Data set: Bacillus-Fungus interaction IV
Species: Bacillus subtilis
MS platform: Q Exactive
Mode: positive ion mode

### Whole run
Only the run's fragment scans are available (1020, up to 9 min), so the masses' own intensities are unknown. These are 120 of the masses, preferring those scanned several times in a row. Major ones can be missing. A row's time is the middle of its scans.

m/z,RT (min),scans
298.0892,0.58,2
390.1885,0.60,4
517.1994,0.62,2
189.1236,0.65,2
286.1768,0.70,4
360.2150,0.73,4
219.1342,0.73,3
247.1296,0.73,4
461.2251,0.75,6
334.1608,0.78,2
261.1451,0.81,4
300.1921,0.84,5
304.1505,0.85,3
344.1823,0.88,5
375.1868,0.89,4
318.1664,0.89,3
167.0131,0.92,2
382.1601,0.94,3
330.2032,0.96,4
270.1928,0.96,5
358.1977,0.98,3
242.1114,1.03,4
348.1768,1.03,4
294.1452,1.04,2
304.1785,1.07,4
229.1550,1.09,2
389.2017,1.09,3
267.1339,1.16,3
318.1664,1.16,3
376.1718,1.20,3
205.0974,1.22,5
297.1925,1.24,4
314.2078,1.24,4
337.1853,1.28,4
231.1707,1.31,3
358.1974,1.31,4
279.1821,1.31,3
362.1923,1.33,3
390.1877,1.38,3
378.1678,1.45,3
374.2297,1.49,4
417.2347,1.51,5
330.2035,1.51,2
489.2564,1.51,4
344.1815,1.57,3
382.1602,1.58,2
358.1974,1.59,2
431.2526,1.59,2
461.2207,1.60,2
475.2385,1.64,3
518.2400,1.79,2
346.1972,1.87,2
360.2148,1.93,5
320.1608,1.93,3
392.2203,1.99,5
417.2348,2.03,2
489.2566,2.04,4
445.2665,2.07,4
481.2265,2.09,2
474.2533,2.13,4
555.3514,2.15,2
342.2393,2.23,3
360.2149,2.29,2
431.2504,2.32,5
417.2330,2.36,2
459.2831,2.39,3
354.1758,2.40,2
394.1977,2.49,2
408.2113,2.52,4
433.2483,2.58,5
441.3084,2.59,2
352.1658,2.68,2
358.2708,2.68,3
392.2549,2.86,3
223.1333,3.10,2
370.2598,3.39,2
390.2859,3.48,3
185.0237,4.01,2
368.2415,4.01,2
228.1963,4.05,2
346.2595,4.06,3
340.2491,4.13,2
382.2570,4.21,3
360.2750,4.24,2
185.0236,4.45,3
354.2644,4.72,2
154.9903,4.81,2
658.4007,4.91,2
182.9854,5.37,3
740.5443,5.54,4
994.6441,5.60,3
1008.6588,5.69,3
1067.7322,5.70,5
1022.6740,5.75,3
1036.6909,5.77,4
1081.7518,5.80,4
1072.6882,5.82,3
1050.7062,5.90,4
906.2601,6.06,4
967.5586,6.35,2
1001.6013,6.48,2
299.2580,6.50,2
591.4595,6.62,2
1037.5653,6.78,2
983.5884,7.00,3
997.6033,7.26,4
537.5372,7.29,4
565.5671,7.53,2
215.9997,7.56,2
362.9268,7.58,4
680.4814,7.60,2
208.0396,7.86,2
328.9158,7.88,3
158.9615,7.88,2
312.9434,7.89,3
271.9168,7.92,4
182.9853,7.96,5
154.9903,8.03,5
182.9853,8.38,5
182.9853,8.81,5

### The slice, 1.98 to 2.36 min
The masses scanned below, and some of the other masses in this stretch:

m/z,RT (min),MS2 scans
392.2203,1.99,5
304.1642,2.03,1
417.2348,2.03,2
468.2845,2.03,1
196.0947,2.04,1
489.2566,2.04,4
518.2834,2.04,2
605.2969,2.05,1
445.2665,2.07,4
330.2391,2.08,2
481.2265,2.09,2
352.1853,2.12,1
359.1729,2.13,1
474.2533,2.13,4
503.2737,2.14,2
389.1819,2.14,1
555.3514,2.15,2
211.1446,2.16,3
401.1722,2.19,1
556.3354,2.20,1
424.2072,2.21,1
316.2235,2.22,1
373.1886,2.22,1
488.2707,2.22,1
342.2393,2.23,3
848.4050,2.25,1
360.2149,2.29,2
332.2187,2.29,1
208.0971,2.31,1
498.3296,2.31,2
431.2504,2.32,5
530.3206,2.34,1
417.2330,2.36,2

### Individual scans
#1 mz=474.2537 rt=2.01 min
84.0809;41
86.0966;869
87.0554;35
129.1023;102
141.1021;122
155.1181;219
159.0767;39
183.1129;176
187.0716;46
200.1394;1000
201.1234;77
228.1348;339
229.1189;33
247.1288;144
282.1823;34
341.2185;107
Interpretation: Low-mass fragments fit 155.1181 C8H15N2O+, 141.1021 C7H13N2O+, 129.1023 C6H13N2O+, 86.0966 C5H12N+. Often a marker: 86.0966 (leucine or isoleucine immonium); isomers are possible.

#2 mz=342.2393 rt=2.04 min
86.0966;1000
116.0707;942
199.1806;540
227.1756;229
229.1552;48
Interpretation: [M+H]+ of C17H31N3O4; a weak lead is Ile-Ile-Pro, CCC(C)C(N)C(=O)NC(C(=O)N1CCCC1C(=O)O)C(C)CC or something close to it. (p = 0.53). Class: Carboxylic acids and derivatives.
Peak assignments:
m/z 86.0966 C5H12N+
m/z 116.0707 C5H10NO2+
m/z 199.1806 C11H23N2O+ (C6H9NO3 lost)
m/z 227.1756 C12H23N2O2+ (C5H9NO2 lost)
m/z 229.1552 C11H21N2O3+ (C6H11NO lost)
Ranked candidates for C17H31N3O4 [M+H]+:
Ile-Ile-Pro, CCC(C)C(N)C(=O)NC(C(=O)N1CCCC1C(=O)O)C(C)CC (0.25)
Ile-Leu-Pro, CCC(C)C(N)C(=O)NC(CC(C)C)C(=O)N1CCCC1C(=O)O (0.08)
Leu-Ile-Pro, CCC(C)C(NC(=O)C(N)CC(C)C)C(=O)N1CCCC1C(=O)O (0.05)
Leu-Leu-Pro, CC(C)CC(N)C(=O)NC(CC(C)C)C(=O)N1CCCC1C(=O)O (0.05)
not listed (0.57)

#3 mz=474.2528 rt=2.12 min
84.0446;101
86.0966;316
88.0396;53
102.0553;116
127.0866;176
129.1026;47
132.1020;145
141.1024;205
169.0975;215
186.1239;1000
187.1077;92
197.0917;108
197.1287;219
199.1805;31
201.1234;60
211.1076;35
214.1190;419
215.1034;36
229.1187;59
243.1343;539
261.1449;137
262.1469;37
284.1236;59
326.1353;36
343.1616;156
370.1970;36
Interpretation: Low-mass fragments fit 169.0975 C8H13N2O2+, 141.1024 C7H13N2O+, 132.1020 C6H14NO2+, 127.0866 C6H11N2O+, 102.0553 C4H8NO2+, 88.0396 C3H6NO2+, 86.0966 C5H12N+, 84.0446 C4H6NO+. Often a marker: 86.0966 (leucine or isoleucine immonium); isomers are possible.

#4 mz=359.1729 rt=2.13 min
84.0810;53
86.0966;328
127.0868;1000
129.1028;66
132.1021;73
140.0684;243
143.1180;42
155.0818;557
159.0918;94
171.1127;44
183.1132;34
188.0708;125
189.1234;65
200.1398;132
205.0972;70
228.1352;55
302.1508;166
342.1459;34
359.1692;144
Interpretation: Likely NCC(=O)N1CCCC1C(=O)NC(Cc1c[nH]c2ccccc12)C(=O)O or a close isomer (C18H22N4O4, [M+H]+). (p = 0.74). Class: Carboxylic acids and derivatives.
Peak assignments:
m/z 84.0810 C5H10N+
m/z 86.0966 C5H12N+
m/z 127.0868 C6H11N2O+
m/z 129.1028 C6H13N2O+
m/z 132.1021 C6H14NO2+
m/z 143.1180 C7H15N2O+
m/z 155.0818 C7H11N2O2+
m/z 159.0918 C10H11N2+
m/z 171.1127 C8H15N2O2+ (C10H8N2O2 lost)
m/z 188.0708 C11H10NO2+ (C7H13N3O2 lost)
m/z 189.1234 C8H17N2O3+ (C10H6N2O lost)
m/z 200.1398 C9H18N3O2+ (C9H5NO2 lost)
m/z 205.0972 C11H13N2O2+ (C7H10N2O2 lost)
m/z 228.1352 C10H18N3O3+ (C8H5NO lost)
m/z 302.1508 C16H20N3O3+ (C2H3NO lost)
m/z 359.1692 C18H23N4O4+ precursor

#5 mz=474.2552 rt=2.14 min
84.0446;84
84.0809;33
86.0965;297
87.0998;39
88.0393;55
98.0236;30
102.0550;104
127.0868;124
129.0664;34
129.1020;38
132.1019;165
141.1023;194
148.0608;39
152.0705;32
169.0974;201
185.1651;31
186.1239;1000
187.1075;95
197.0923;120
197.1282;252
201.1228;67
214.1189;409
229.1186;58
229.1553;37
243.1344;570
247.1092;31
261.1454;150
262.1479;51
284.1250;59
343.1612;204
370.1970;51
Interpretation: Low-mass fragments fit 169.0974 C8H13N2O2+, 141.1023 C7H13N2O+, 132.1019 C6H14NO2+, 127.0868 C6H11N2O+, 102.0550 C4H8NO2+, 88.0393 C3H6NO2+, 86.0965 C5H12N+, 84.0446 C4H6NO+. Often a marker: 86.0965 (leucine or isoleucine immonium); isomers are possible.

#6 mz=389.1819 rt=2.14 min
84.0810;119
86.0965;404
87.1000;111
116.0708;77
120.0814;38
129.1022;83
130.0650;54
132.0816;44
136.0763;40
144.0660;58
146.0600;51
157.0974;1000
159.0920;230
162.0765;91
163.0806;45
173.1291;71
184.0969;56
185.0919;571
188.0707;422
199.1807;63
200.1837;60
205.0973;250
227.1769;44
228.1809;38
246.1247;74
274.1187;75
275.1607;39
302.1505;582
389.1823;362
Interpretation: [M+H]+ of C19H24N4O5; a weak lead is NC(CO)C(=O)N1CCCC1C(=O)NC(Cc1c[nH]c2ccccc12)C(=O)O or something close to it. (p = 0.52). Class: Carboxylic acids and derivatives.
Peak assignments:
m/z 84.0810 C5H10N+
m/z 86.0965 C5H12N+
m/z 116.0708 C5H10NO2+
m/z 129.1022 C6H13N2O+
m/z 130.0650 C9H8N+
m/z 132.0816 C9H10N+
m/z 144.0660 C6H10NO3+
m/z 146.0600 C9H8NO+
m/z 157.0974 C7H13N2O2+
m/z 159.0920 C10H11N2+
m/z 162.0765 C6H12NO4+
m/z 173.1291 C8H17N2O2+
m/z 184.0969 C9H14NO3+
m/z 185.0919 C8H13N2O3+
m/z 188.0707 C11H10NO2+
m/z 205.0973 C11H13N2O2+ (C8H12N2O3 lost)
m/z 246.1247 C13H16N3O2+ (C6H9NO3 lost)
m/z 274.1187 C14H16N3O3+ (C5H9NO2 lost)
m/z 302.1505 C16H20N3O3+ (C3H5NO2 lost)
m/z 389.1823 C19H25N4O5+ precursor
Ranked candidates for C19H24N4O5 [M+H]+:
NC(CO)C(=O)N1CCCC1C(=O)NC(Cc1c[nH]c2ccccc12)C(=O)O (0.38)
not listed (0.62)

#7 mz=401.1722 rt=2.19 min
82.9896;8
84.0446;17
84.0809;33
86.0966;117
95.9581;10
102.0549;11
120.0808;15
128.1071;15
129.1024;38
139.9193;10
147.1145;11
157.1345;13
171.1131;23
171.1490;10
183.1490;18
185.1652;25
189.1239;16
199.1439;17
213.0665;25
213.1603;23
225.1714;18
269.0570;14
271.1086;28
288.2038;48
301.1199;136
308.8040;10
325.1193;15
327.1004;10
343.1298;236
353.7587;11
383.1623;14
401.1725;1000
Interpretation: Likely metal adduct ion. (p = 0.52)

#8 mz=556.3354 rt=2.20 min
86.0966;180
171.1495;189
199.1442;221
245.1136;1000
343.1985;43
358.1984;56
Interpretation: C26H46N5O8+; most likely C26H45N5O8 as [M+H]+. No structure assigned. (p = 0.79). Class: Polypeptides.
Peak assignments:
m/z 86.0966 C5H12N+
m/z 171.1495 C9H19N2O+
m/z 199.1442 C10H19N2O2+
m/z 245.1136 C10H17N2O5+
m/z 343.1985 C15H27N4O5+
m/z 358.1984 C16H28N3O6+ (C10H18N2O2 lost)

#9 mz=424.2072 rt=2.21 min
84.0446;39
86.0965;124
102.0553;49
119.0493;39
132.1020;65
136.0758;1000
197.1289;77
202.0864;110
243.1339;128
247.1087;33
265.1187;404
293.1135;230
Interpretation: [M+H]+ of C20H29N3O7; a weak lead is Tyr-Leu-Glu, CC(C)CC(NC(=O)C(N)Cc1ccc(O)cc1)C(=O)NC(CCC(=O)O)C(=O)O or something close to it. (p = 0.51).
Peak assignments:
m/z 86.0965 C5H12N+
m/z 102.0553 C4H8NO2+
m/z 132.1020 C6H14NO2+
m/z 136.0758 C8H10NO+
m/z 197.1289 C10H17N2O2+
m/z 202.0864 C12H12NO2+
m/z 243.1339 C11H19N2O4+ (C9H11NO3 lost)
m/z 265.1187 C13H17N2O4+ (C7H13NO3 lost)
m/z 293.1135 C14H17N2O5+ (C6H13NO2 lost)

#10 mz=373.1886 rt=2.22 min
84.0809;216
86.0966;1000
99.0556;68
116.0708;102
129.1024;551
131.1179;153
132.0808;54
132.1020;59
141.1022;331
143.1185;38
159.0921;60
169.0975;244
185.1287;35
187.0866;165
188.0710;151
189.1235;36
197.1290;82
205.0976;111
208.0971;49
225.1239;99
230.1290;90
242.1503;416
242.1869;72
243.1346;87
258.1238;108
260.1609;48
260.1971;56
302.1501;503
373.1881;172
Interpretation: Likely CC(N)C(=O)N1CCCC1C(=O)NC(Cc1c[nH]c2ccccc12)C(=O)O or a close isomer (C19H24N4O4, [M+H]+). (p = 0.72).
Peak assignments:
m/z 84.0809 C5H10N+
m/z 86.0966 C5H12N+
m/z 99.0556 C4H7N2O+
m/z 116.0708 C5H10NO2+
m/z 129.1024 C6H13N2O+
m/z 131.1179 C6H15N2O+
m/z 132.0808 C9H10N+
m/z 132.1020 C6H14NO2+
m/z 141.1022 C7H13N2O+
m/z 159.0921 C10H11N2+
m/z 169.0975 C8H13N2O2+
m/z 187.0866 C11H11N2O+ (C8H14N2O3 lost)
m/z 188.0710 C11H10NO2+ (C8H15N3O2 lost)
m/z 197.1290 C10H17N2O2+ (C9H8N2O2 lost)
m/z 205.0976 C11H13N2O2+ (C8H12N2O2 lost)
m/z 208.0971 C11H14NO3+ (C8H11N3O lost)
m/z 225.1239 C11H17N2O3+ (C8H8N2O lost)
m/z 230.1290 C13H16N3O+ (C6H9NO3 lost)
m/z 242.1503 C11H20N3O3+ (C8H5NO lost)
m/z 243.1346 C11H19N2O4+ (C8H6N2 lost)
m/z 258.1238 C14H16N3O2+ (C5H9NO2 lost)
m/z 302.1501 C16H20N3O3+ (C3H5NO lost)
m/z 373.1881 C19H25N4O4+ precursor

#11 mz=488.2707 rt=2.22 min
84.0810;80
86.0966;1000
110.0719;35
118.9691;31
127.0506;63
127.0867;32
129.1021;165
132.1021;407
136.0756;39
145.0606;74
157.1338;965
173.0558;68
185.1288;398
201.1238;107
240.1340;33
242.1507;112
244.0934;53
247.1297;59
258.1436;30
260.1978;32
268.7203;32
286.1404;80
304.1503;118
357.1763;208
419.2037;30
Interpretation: Ion formula probably C21H38N5O8+. This scan alone may not settle the call. (p = 0.61).
Peak assignments:
m/z 84.0810 C5H10N+
m/z 86.0966 C5H12N+
m/z 127.0506 C5H7N2O2+
m/z 129.1021 C6H13N2O+
m/z 132.1021 C6H14NO2+
m/z 145.0606 C5H9N2O3+
m/z 157.1338 C8H17N2O+
m/z 173.0558 C6H9N2O4+
m/z 185.1288 C9H17N2O2+
m/z 201.1238 C9H17N2O3+
m/z 242.1507 C11H20N3O3+
m/z 244.0934 C9H14N3O5+
m/z 247.1297 C10H19N2O5+
m/z 286.1404 C12H20N3O5+
m/z 304.1503 C12H22N3O6+ (C9H16N2O2 lost)
m/z 357.1763 C15H25N4O6+ (C6H13NO2 lost)

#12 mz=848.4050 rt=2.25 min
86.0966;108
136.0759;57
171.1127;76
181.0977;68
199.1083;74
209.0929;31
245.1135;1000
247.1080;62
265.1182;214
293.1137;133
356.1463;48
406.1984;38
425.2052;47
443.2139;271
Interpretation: Ion formula probably C39H58N7O14+. (p = 0.79). Class: Polypeptides.
Peak assignments:
m/z 86.0966 C5H12N+
m/z 136.0759 C8H10NO+
m/z 171.1127 C8H15N2O2+
m/z 181.0977 C9H13N2O2+
m/z 199.1083 C9H15N2O3+
m/z 245.1135 C10H17N2O5+
m/z 247.1080 C13H15N2O3+
m/z 265.1182 C13H17N2O4+

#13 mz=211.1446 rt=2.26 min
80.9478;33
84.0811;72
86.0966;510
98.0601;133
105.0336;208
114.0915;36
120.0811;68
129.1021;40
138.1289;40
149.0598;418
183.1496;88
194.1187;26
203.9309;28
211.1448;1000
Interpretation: [M+H]+ of C11H18N2O2; a weak lead is Cyclo(proline-leucine), CC(C)CC1NC(=O)C2CCCN2C1=O or something close to it. (p = 0.60). Class: Carboxylic acids and derivatives.
Peak assignments:
m/z 84.0811 C5H10N+ (C6H9NO2 lost)
m/z 86.0966 C5H12N+ (C6H7NO2 lost)
m/z 98.0601 C5H8NO+ (C6H11NO lost)
m/z 105.0336 C7H5O+
m/z 114.0915 C6H12NO+ (C5H7NO lost)
m/z 120.0811 C8H10N+ (C3H9NO2 lost)
m/z 129.1021 C6H13N2O+ (C5H6O lost)
m/z 183.1496 C10H19N2O+ (CO lost)
m/z 194.1187 C11H16NO2+ (NH3 lost)
m/z 211.1448 C11H19N2O2+ precursor

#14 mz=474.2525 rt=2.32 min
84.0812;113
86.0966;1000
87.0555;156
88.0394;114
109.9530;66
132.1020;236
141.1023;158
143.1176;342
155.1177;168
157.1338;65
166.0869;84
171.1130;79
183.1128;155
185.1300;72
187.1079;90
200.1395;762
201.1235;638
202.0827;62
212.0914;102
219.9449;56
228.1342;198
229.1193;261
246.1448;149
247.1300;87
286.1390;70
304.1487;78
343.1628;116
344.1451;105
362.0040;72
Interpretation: Low-mass fragments fit 171.1130 C8H15N2O2+, 166.0869 C9H12NO2+, 157.1338 C8H17N2O+, 141.1023 C7H13N2O+, 132.1020 C6H14NO2+, 88.0394 C3H6NO2+, 87.0555 C3H7N2O+, 86.0966 C5H12N+, 84.0812 C5H10N+. Often a marker: 86.0966 (leucine or isoleucine immonium); isomers are possible.

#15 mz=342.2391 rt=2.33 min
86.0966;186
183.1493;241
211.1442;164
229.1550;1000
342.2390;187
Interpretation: Level 2: diprotin A | C17H31N3O4 | [M+H]+ | C(=O)(O)C(NC(=O)C1CCCN1C(=O)C(N)C(C)CC)C(C)CC No standard was run, so an isomer is possible. Class: Organic acids and derivatives / Carboxylic acids and derivatives.
Peak assignments:
m/z 86.0966 C5H12N+
m/z 183.1493 C10H19N2O+ (C7H13NO3 lost)
m/z 211.1442 C11H19N2O2+ (C6H13NO2 lost)
m/z 229.1550 C11H21N2O3+ (C6H11NO lost)
m/z 342.2390 C17H32N3O4+ precursor

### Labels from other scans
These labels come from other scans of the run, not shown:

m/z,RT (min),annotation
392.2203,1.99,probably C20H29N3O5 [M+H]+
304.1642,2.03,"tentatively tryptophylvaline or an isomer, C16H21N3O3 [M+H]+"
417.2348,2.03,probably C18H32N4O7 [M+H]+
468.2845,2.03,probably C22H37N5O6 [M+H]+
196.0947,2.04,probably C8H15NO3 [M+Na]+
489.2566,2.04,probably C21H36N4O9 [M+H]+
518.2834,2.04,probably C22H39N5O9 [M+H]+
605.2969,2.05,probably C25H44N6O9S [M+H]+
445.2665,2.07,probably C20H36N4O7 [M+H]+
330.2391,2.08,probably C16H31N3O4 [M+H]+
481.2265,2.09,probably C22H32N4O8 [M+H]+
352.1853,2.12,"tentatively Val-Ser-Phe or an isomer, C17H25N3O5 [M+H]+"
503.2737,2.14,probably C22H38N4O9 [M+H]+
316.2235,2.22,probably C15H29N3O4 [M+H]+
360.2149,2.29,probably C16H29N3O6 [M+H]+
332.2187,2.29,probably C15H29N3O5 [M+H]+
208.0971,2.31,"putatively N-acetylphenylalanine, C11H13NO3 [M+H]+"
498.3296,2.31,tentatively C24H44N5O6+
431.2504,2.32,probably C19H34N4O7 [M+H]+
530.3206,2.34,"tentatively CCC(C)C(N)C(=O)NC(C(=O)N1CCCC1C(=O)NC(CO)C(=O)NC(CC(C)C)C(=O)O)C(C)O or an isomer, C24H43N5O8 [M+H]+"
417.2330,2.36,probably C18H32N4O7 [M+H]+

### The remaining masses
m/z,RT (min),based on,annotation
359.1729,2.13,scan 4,"likely NCC(=O)N1CCCC1C(=O)NC(Cc1c[nH]c2ccccc12)C(=O)O or an isomer, C18H22N4O4 [M+H]+"
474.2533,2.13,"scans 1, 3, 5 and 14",not assigned
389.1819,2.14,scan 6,"tentatively NC(CO)C(=O)N1CCCC1C(=O)NC(Cc1c[nH]c2ccccc12)C(=O)O or an isomer, C19H24N4O5 [M+H]+"
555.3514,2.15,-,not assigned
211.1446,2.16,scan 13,"tentatively Cyclo(proline-leucine) or an isomer, C11H18N2O2 [M+H]+"
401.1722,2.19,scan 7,probably a metal adduct ion
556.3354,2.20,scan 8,probably C26H45N5O8 [M+H]+
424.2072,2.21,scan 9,"tentatively Tyr-Leu-Glu or an isomer, C20H29N3O7 [M+H]+"
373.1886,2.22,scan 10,"likely CC(N)C(=O)N1CCCC1C(=O)NC(Cc1c[nH]c2ccccc12)C(=O)O or an isomer, C19H24N4O4 [M+H]+"
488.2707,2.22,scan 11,tentatively C21H38N5O8+
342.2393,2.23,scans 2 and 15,"putatively diprotin A or an isomer, C17H31N3O4 [M+H]+"
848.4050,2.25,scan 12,tentatively C39H58N7O14+